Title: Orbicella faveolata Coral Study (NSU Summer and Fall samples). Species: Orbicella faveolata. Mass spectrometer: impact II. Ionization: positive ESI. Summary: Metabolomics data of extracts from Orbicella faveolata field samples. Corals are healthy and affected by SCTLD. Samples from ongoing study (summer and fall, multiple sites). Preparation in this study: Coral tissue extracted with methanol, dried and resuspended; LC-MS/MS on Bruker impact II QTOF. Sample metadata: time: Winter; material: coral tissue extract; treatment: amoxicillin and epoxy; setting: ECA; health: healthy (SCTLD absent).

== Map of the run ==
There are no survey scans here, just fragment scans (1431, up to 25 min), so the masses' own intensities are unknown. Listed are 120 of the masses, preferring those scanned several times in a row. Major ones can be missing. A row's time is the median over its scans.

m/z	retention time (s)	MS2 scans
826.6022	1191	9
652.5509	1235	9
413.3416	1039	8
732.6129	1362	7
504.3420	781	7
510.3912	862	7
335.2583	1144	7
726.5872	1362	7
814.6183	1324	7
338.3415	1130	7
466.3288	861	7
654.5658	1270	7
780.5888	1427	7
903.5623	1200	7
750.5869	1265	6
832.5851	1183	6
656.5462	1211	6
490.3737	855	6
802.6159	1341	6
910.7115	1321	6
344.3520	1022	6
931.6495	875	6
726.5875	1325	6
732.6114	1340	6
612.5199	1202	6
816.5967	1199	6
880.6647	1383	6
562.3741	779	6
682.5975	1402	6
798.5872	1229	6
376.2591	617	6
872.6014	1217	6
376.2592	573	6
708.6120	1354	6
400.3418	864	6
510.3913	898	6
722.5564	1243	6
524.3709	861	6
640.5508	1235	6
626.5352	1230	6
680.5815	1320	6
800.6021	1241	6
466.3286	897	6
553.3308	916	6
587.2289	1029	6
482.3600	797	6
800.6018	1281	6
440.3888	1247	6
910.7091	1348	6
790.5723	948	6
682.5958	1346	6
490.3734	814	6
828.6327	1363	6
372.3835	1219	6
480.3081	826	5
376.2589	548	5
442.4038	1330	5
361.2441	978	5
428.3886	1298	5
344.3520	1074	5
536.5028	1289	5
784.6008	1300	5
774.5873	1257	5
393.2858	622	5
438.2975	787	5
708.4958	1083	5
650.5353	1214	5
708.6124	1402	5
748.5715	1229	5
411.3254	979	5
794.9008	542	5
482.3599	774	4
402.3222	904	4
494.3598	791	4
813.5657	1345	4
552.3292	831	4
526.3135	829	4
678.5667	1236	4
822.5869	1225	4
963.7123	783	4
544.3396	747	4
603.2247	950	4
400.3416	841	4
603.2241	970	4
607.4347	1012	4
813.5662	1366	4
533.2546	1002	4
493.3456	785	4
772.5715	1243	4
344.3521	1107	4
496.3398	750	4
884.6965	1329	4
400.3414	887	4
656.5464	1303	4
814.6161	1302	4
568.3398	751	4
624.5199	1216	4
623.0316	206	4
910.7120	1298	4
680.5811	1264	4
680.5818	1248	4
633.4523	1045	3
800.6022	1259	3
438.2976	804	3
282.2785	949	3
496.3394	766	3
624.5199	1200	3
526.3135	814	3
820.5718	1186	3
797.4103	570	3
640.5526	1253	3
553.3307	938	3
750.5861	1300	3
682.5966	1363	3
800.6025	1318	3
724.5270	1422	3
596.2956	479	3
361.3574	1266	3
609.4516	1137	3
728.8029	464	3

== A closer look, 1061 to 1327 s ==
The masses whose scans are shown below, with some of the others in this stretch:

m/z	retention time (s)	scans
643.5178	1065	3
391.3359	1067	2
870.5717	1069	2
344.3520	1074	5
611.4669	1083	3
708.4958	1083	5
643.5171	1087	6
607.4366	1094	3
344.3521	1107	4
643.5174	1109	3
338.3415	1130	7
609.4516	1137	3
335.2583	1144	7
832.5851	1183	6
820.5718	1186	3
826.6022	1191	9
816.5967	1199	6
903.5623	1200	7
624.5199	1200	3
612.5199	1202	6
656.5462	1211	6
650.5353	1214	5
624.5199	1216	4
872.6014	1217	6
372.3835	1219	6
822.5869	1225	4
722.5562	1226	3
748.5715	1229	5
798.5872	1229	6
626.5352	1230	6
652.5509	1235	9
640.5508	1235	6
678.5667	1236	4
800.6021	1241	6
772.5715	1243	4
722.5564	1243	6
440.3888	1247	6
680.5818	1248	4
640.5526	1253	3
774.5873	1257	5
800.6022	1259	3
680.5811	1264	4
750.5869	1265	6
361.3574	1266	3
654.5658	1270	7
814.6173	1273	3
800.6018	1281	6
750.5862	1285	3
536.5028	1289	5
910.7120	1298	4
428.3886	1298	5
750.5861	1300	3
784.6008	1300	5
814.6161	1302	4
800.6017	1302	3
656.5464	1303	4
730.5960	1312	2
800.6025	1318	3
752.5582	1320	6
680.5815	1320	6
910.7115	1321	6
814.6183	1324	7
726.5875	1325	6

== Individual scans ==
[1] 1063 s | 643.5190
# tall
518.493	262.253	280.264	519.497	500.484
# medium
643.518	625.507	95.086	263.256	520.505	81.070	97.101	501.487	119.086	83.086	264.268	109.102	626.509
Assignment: [M+H]+ of C36H71N2O5P; a weak lead is CCCCCCCCCC=CCCC=CC(O)C(COP(=O)(O)CCN)NC(=O)CCCCCCCCCCCCCCC or something close to it. This scan alone may not settle the call. Estimated probability 0.58.
Annotated peaks: 643.518 C36H72N2O5P+ (precursor); 625.507 C36H70N2O4P+ (loss of H2O); 518.493 C34H64NO2+; 500.484 C34H62NO+; 280.264 C18H34NO+; 264.268 C18H34N+; 262.253 C18H32N+; 119.086 C9H11+; 109.102 C8H13+; 97.101 C7H13+; 95.086 C7H11+; 83.086 C6H11+; 81.070 C6H9+

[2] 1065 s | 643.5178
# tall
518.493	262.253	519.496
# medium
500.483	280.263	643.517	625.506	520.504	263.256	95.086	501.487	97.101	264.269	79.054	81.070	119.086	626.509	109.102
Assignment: [M+H]+ of C36H71N2O5P; a weak lead is CCCCCCCCCC=CCCC=CC(O)C(COP(=O)(O)CCN)NC(=O)CCCCCCCCCCCCCCC or something close to it. Estimated probability 0.64.
Annotated peaks: 643.517 C36H72N2O5P+ (precursor); 625.506 C36H70N2O4P+ (loss of H2O); 518.493 C34H64NO2+; 500.483 C34H62NO+; 280.263 C18H34NO+; 264.269 C18H34N+; 262.253 C18H32N+; 119.086 C9H11+; 109.102 C8H13+; 97.101 C7H13+; 95.086 C7H11+; 81.070 C6H9+; 79.054 C6H7+

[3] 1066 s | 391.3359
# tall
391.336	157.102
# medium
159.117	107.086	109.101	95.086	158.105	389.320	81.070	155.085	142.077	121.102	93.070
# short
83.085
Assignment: Ion formula probably C29H43+. Another ion of the same compound would help confirm this. Estimated probability 0.59.
Annotated peaks: 391.336 C29H43+ (precursor); 159.117 C12H15+; 157.102 C12H13+; 155.085 C12H11+; 121.102 C9H13+; 109.101 C8H13+; 107.086 C8H11+; 95.086 C7H11+; 93.070 C7H9+; 83.085 C6H11+; 81.070 C6H9+

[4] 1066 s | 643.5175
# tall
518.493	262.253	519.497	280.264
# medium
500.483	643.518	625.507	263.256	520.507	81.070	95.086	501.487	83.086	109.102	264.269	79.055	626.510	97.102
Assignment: [M+H]+ of C36H71N2O5P; a weak lead is CCCCCCCCCC=CCCC=CC(O)C(COP(=O)(O)CCN)NC(=O)CCCCCCCCCCCCCCC or something close to it. Estimated probability 0.64.
Annotated peaks: 643.518 C36H72N2O5P+ (precursor); 625.507 C36H70N2O4P+ (loss of H2O); 520.507 C34H66NO2+; 518.493 C34H64NO2+; 500.483 C34H62NO+; 280.264 C18H34NO+; 264.269 C18H34N+; 262.253 C18H32N+; 109.102 C8H13+; 97.102 C7H13+; 95.086 C7H11+; 83.086 C6H11+; 81.070 C6H9+; 79.055 C6H7+

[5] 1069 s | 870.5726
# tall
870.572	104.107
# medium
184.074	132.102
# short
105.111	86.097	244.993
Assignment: Small ions: 132.102 C6H14NO2+, 104.107 C5H14NO+, 86.097 C5H12N+.

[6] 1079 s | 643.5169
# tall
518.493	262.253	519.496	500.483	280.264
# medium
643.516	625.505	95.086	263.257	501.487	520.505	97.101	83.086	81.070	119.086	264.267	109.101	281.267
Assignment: Likely formula C36H71N2O5P ([M+H]+, ion C36H72N2O5P+). Estimated probability 0.70.
Possible structures for C36H71N2O5P [M+H]+ (probability): CCCCCCCCCC=CCCC=CC(O)C(COP(=O)(O)CCN)NC(=O)CCCCCCCCCCCCCCC: 56%; none of these: 44%
Annotated peaks: 643.516 C36H72N2O5P+ (precursor); 625.505 C36H70N2O4P+ (loss of H2O); 518.493 C34H64NO2+; 500.483 C34H62NO+; 280.264 C18H34NO+; 262.253 C18H32N+; 119.086 C9H11+; 109.101 C8H13+; 97.101 C7H13+; 95.086 C7H11+; 83.086 C6H11+; 81.070 C6H9+

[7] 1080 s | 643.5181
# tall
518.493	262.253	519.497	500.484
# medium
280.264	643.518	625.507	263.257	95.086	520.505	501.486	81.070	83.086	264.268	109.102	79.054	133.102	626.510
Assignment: Likely formula C36H71N2O5P ([M+H]+, ion C36H72N2O5P+). Estimated probability 0.70.
Possible structures for C36H71N2O5P [M+H]+ (probability): CCCCCCCCCC=CCCC=CC(O)C(COP(=O)(O)CCN)NC(=O)CCCCCCCCCCCCCCC: 56%; none of these: 44%
Annotated peaks: 643.518 C36H72N2O5P+ (precursor); 625.507 C36H70N2O4P+ (loss of H2O); 518.493 C34H64NO2+; 500.484 C34H62NO+; 280.264 C18H34NO+; 264.268 C18H34N+; 262.253 C18H32N+; 133.102 C10H13+; 109.102 C8H13+; 95.086 C7H11+; 83.086 C6H11+; 81.070 C6H9+; 79.054 C6H7+

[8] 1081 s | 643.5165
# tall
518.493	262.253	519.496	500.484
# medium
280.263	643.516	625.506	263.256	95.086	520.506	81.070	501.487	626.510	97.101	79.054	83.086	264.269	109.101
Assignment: Ion formula probably C36H72N2O5P+. Estimated probability 0.73.
Possible structures for C36H71N2O5P [M+H]+ (probability): CCCCCCCCCC=CCCC=CC(O)C(COP(=O)(O)CCN)NC(=O)CCCCCCCCCCCCCCC: 56%; none of these: 44%
Annotated peaks: 643.516 C36H72N2O5P+ (precursor); 625.506 C36H70N2O4P+ (loss of H2O); 518.493 C34H64NO2+; 500.484 C34H62NO+; 280.263 C18H34NO+; 264.269 C18H34N+; 262.253 C18H32N+; 109.101 C8H13+; 97.101 C7H13+; 95.086 C7H11+; 83.086 C6H11+; 81.070 C6H9+; 79.054 C6H7+

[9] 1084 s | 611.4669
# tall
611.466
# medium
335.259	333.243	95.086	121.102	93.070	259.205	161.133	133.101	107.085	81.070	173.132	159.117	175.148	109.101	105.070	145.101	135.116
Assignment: Composition C39H63O5+; not identified further. Estimated probability 0.99.
Annotated peaks: 611.466 C39H63O5+ (precursor); 333.243 C21H33O3+; 259.205 C18H27O+; 175.148 C13H19+; 173.132 C13H17+; 161.133 C12H17+; 159.117 C12H15+; 145.101 C11H13+; 135.116 C10H15+; 133.101 C10H13+; 121.102 C9H13+; 109.101 C8H13+; 107.085 C8H11+; 105.070 C8H9+; 95.086 C7H11+; 93.070 C7H9+; 81.070 C6H9+

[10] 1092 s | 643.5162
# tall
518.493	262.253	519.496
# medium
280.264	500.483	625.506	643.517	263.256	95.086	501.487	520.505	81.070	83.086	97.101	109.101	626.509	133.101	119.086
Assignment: Likely formula C36H71N2O5P ([M+H]+, ion C36H72N2O5P+). Estimated probability 0.70.
Possible structures for C36H71N2O5P [M+H]+ (probability): CCCCCCCCCC=CCCC=CC(O)C(COP(=O)(O)CCN)NC(=O)CCCCCCCCCCCCCCC: 56%; none of these: 44%
Annotated peaks: 643.517 C36H72N2O5P+ (precursor); 625.506 C36H70N2O4P+ (loss of H2O); 518.493 C34H64NO2+; 500.483 C34H62NO+; 280.264 C18H34NO+; 262.253 C18H32N+; 133.101 C10H13+; 119.086 C9H11+; 109.101 C8H13+; 97.101 C7H13+; 95.086 C7H11+; 83.086 C6H11+; 81.070 C6H9+

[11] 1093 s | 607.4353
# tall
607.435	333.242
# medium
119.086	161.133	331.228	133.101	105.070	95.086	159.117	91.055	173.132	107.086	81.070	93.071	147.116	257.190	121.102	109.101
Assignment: Ion formula probably C39H59O5+.
Annotated peaks: 607.435 C39H59O5+ (precursor); 333.242 C21H33O3+; 257.190 C18H25O+; 173.132 C13H17+; 161.133 C12H17+; 159.117 C12H15+; 147.116 C11H15+; 133.101 C10H13+; 121.102 C9H13+; 119.086 C9H11+; 109.101 C8H13+; 107.086 C8H11+; 105.070 C8H9+; 95.086 C7H11+; 93.071 C7H9+; 91.055 C7H7+; 81.070 C6H9+

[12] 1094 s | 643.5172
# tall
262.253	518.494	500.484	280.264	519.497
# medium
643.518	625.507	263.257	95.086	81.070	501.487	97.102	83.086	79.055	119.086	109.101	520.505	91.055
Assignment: Ion formula probably C36H72N2O5P+. Estimated probability 0.73.
Possible structures for C36H71N2O5P [M+H]+ (probability): CCCCCCCCCC=CCCC=CC(O)C(COP(=O)(O)CCN)NC(=O)CCCCCCCCCCCCCCC: 56%; none of these: 44%
Annotated peaks: 643.518 C36H72N2O5P+ (precursor); 625.507 C36H70N2O4P+ (loss of H2O); 518.494 C34H64NO2+; 500.484 C34H62NO+; 280.264 C18H34NO+; 262.253 C18H32N+; 119.086 C9H11+; 109.101 C8H13+; 97.102 C7H13+; 95.086 C7H11+; 91.055 C7H7+; 83.086 C6H11+; 81.070 C6H9+; 79.055 C6H7+

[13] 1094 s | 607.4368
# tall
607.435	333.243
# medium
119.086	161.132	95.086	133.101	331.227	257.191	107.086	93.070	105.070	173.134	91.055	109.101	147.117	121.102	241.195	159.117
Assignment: Ion formula probably C39H59O5+.
Annotated peaks: 607.435 C39H59O5+ (precursor); 333.243 C21H33O3+; 331.227 C21H31O3+; 257.191 C18H25O+; 241.195 C18H25+; 161.132 C12H17+; 159.117 C12H15+; 147.117 C11H15+; 133.101 C10H13+; 121.102 C9H13+; 119.086 C9H11+; 109.101 C8H13+; 107.086 C8H11+; 105.070 C8H9+; 95.086 C7H11+; 93.070 C7H9+; 91.055 C7H7+

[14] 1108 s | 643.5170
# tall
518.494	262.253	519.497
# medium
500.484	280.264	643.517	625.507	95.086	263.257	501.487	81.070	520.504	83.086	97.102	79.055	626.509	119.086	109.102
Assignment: Likely formula C36H71N2O5P ([M+H]+, ion C36H72N2O5P+). Estimated probability 0.70.
Possible structures for C36H71N2O5P [M+H]+ (probability): CCCCCCCCCC=CCCC=CC(O)C(COP(=O)(O)CCN)NC(=O)CCCCCCCCCCCCCCC: 56%; none of these: 44%
Annotated peaks: 643.517 C36H72N2O5P+ (precursor); 625.507 C36H70N2O4P+ (loss of H2O); 518.494 C34H64NO2+; 280.264 C18H34NO+; 262.253 C18H32N+; 119.086 C9H11+; 109.102 C8H13+; 97.102 C7H13+; 95.086 C7H11+; 83.086 C6H11+; 81.070 C6H9+; 79.055 C6H7+

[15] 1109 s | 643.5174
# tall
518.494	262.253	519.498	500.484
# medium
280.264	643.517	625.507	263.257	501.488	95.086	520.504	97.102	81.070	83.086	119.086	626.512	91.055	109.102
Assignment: Likely formula C36H71N2O5P ([M+H]+, ion C36H72N2O5P+). Estimated probability 0.70.
Possible structures for C36H71N2O5P [M+H]+ (probability): CCCCCCCCCC=CCCC=CC(O)C(COP(=O)(O)CCN)NC(=O)CCCCCCCCCCCCCCC: 56%; none of these: 44%
Annotated peaks: 643.517 C36H72N2O5P+ (precursor); 625.507 C36H70N2O4P+ (loss of H2O); 518.494 C34H64NO2+; 500.484 C34H62NO+; 280.264 C18H34NO+; 262.253 C18H32N+; 119.086 C9H11+; 109.102 C8H13+; 97.102 C7H13+; 95.086 C7H11+; 91.055 C7H7+; 83.086 C6H11+; 81.070 C6H9+

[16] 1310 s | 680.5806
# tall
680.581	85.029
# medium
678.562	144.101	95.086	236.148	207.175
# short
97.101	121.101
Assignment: Small ions: 121.101 C9H13+, 97.101 C7H13+, 95.086 C7H11+, 85.029 C4H5O2+.

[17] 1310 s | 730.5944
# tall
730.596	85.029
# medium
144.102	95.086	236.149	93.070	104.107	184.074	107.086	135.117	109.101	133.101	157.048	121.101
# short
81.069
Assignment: Small ions: 135.117 C10H15+, 133.101 C10H13+, 121.101 C9H13+, 109.101 C8H13+, 107.086 C8H11+, 104.107 C5H14NO+, 95.086 C7H11+, 93.070 C7H9+, 85.029 C4H5O2+, 81.069 C6H9+.

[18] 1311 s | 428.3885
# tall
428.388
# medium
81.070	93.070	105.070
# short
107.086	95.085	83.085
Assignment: Composition C29H50NO+; not identified further. This scan alone may not settle the call. Estimated probability 0.94.
Annotated peaks: 428.388 C29H50NO+ (precursor); 107.086 C8H11+; 105.070 C8H9+; 95.085 C7H11+; 93.070 C7H9+; 83.085 C6H11+; 81.070 C6H9+

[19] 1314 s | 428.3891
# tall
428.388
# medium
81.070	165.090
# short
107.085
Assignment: Composition C29H50NO+; not identified further. This scan alone may not settle the call. Estimated probability 0.91.
Annotated peaks: 428.388 C29H50NO+ (precursor); 107.085 C8H11+; 81.070 C6H9+

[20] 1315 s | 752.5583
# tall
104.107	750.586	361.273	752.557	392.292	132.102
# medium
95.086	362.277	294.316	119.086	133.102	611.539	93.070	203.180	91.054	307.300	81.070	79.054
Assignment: Likely formula C43H78NO7P ([M+H]+, ion C43H79NO7P+). Estimated probability 0.94. Likely class: Glycerophospholipids.
Annotated peaks: 752.557 C43H79NO7P+ (precursor); 611.539 C41H71O3+; 392.292 C20H43NO4P+; 361.273 C23H37O3+; 307.300 C21H39O+; 294.316 C20H40N+; 203.180 C15H23+; 133.102 C10H13+; 132.102 C6H14NO2+; 119.086 C9H11+; 104.107 C5H14NO+; 95.086 C7H11+; 93.070 C7H9+; 91.054 C7H7+; 81.070 C6H9+; 79.054 C6H7+

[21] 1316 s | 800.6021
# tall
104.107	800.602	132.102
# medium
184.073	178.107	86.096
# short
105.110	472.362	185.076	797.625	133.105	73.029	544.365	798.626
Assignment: Ion formula probably C48H82NO8+.
Annotated peaks: 800.602 C48H82NO8+ (precursor); 178.107 C7H16NO4+; 132.102 C6H14NO2+; 104.107 C5H14NO+; 86.096 C5H12N+

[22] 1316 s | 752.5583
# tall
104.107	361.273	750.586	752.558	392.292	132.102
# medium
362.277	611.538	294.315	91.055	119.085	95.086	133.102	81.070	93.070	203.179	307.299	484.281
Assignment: Likely formula C43H78NO7P ([M+H]+, ion C43H79NO7P+). Estimated probability 0.94. Likely class: Glycerophospholipids.
Annotated peaks: 752.558 C43H79NO7P+ (precursor); 611.538 C41H71O3+; 484.281 C25H43NO6P+; 392.292 C20H43NO4P+; 361.273 C23H37O3+; 307.299 C21H39O+; 294.315 C20H40N+; 203.179 C15H23+; 133.102 C10H13+; 132.102 C6H14NO2+; 119.085 C9H11+; 104.107 C5H14NO+; 95.086 C7H11+; 93.070 C7H9+; 91.055 C7H7+; 81.070 C6H9+

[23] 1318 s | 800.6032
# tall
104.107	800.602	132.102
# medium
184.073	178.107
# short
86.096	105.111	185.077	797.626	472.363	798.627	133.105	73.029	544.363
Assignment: Ion formula probably C48H82NO8+.
Annotated peaks: 800.602 C48H82NO8+ (precursor); 178.107 C7H16NO4+; 132.102 C6H14NO2+; 104.107 C5H14NO+; 86.096 C5H12N+

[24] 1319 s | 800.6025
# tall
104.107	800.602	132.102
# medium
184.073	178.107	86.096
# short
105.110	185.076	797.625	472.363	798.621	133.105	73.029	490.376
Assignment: Ion formula probably C48H82NO8+.
Annotated peaks: 800.602 C48H82NO8+ (precursor); 178.107 C7H16NO4+; 132.102 C6H14NO2+; 104.107 C5H14NO+; 86.096 C5H12N+

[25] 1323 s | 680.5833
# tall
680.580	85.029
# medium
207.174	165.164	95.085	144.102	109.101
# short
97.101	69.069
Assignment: Small ions: 165.164 C12H21+, 144.102 C7H14NO2+, 109.101 C8H13+, 97.101 C7H13+, 95.085 C7H11+, 85.029 C4H5O2+. Formula candidates: C41H78NO6+, score 0.40.

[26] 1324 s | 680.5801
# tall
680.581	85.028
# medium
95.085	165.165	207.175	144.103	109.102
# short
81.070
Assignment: Formula candidates: C41H78NO6+, score 0.55. If C41H78NO6+: assigned product ions: 207.175 C14H23O+, 165.165 C12H21+, 109.102 C8H13+, 95.085 C7H11+, 85.028 C4H5O2+, 81.070 C6H9+.

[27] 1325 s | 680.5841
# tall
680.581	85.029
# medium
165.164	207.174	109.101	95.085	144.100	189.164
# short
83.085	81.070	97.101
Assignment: Small ions: 165.164 C12H21+, 109.101 C8H13+, 97.101 C7H13+, 95.085 C7H11+, 85.029 C4H5O2+, 83.085 C6H11+, 81.070 C6H9+.

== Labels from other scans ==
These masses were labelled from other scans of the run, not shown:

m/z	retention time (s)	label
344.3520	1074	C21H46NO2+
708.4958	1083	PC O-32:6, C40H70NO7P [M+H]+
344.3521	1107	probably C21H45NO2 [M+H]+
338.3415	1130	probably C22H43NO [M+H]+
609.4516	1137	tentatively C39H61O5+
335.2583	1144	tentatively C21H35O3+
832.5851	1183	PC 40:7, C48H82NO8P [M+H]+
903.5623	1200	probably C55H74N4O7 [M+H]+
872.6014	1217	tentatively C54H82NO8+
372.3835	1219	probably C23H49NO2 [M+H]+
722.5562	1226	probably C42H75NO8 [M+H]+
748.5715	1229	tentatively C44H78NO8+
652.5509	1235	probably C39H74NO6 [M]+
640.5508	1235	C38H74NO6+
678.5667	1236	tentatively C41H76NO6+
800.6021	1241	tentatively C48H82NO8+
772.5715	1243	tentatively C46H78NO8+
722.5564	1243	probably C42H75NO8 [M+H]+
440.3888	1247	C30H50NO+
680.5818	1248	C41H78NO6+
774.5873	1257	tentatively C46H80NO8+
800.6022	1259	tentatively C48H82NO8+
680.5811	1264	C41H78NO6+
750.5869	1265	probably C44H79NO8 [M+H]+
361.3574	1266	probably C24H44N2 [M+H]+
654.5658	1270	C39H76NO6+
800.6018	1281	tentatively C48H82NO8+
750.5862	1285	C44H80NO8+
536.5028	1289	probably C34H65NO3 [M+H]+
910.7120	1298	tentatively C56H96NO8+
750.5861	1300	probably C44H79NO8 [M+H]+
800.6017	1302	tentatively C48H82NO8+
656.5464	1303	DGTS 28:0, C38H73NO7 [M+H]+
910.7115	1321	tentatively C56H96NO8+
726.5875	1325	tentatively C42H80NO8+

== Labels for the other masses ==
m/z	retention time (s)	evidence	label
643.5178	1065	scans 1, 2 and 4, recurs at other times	tentatively CCCCCCCCCC=CCCC=CC(O)C(COP(=O)(O)CCN)NC(=O)CCCCCCCCCCCCCCC or an isomer, C36H71N2O5P [M+H]+ (perhaps background, or a peak's tail)
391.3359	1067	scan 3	tentatively C29H43+
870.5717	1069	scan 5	not assigned
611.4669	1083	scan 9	C39H63O5+
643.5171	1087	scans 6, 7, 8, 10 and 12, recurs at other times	probably C36H71N2O5P [M+H]+ (perhaps background, or a peak's tail)
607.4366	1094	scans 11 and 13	tentatively C39H59O5+
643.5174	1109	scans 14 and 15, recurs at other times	probably C36H71N2O5P [M+H]+ (perhaps background, or a peak's tail)
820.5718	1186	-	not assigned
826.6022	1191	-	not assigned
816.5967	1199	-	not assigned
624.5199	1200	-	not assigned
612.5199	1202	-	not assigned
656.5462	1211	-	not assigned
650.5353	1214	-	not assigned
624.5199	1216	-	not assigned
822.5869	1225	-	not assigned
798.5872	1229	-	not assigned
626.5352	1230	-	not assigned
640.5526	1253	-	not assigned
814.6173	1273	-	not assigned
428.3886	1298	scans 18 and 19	probably C29H50NO+
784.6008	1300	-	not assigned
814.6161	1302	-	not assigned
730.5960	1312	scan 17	not assigned
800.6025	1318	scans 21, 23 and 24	tentatively C48H82NO8+
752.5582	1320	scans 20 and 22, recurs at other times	probably C43H78NO7P [M+H]+ (perhaps background, or a peak's tail)
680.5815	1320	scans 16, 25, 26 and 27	not assigned
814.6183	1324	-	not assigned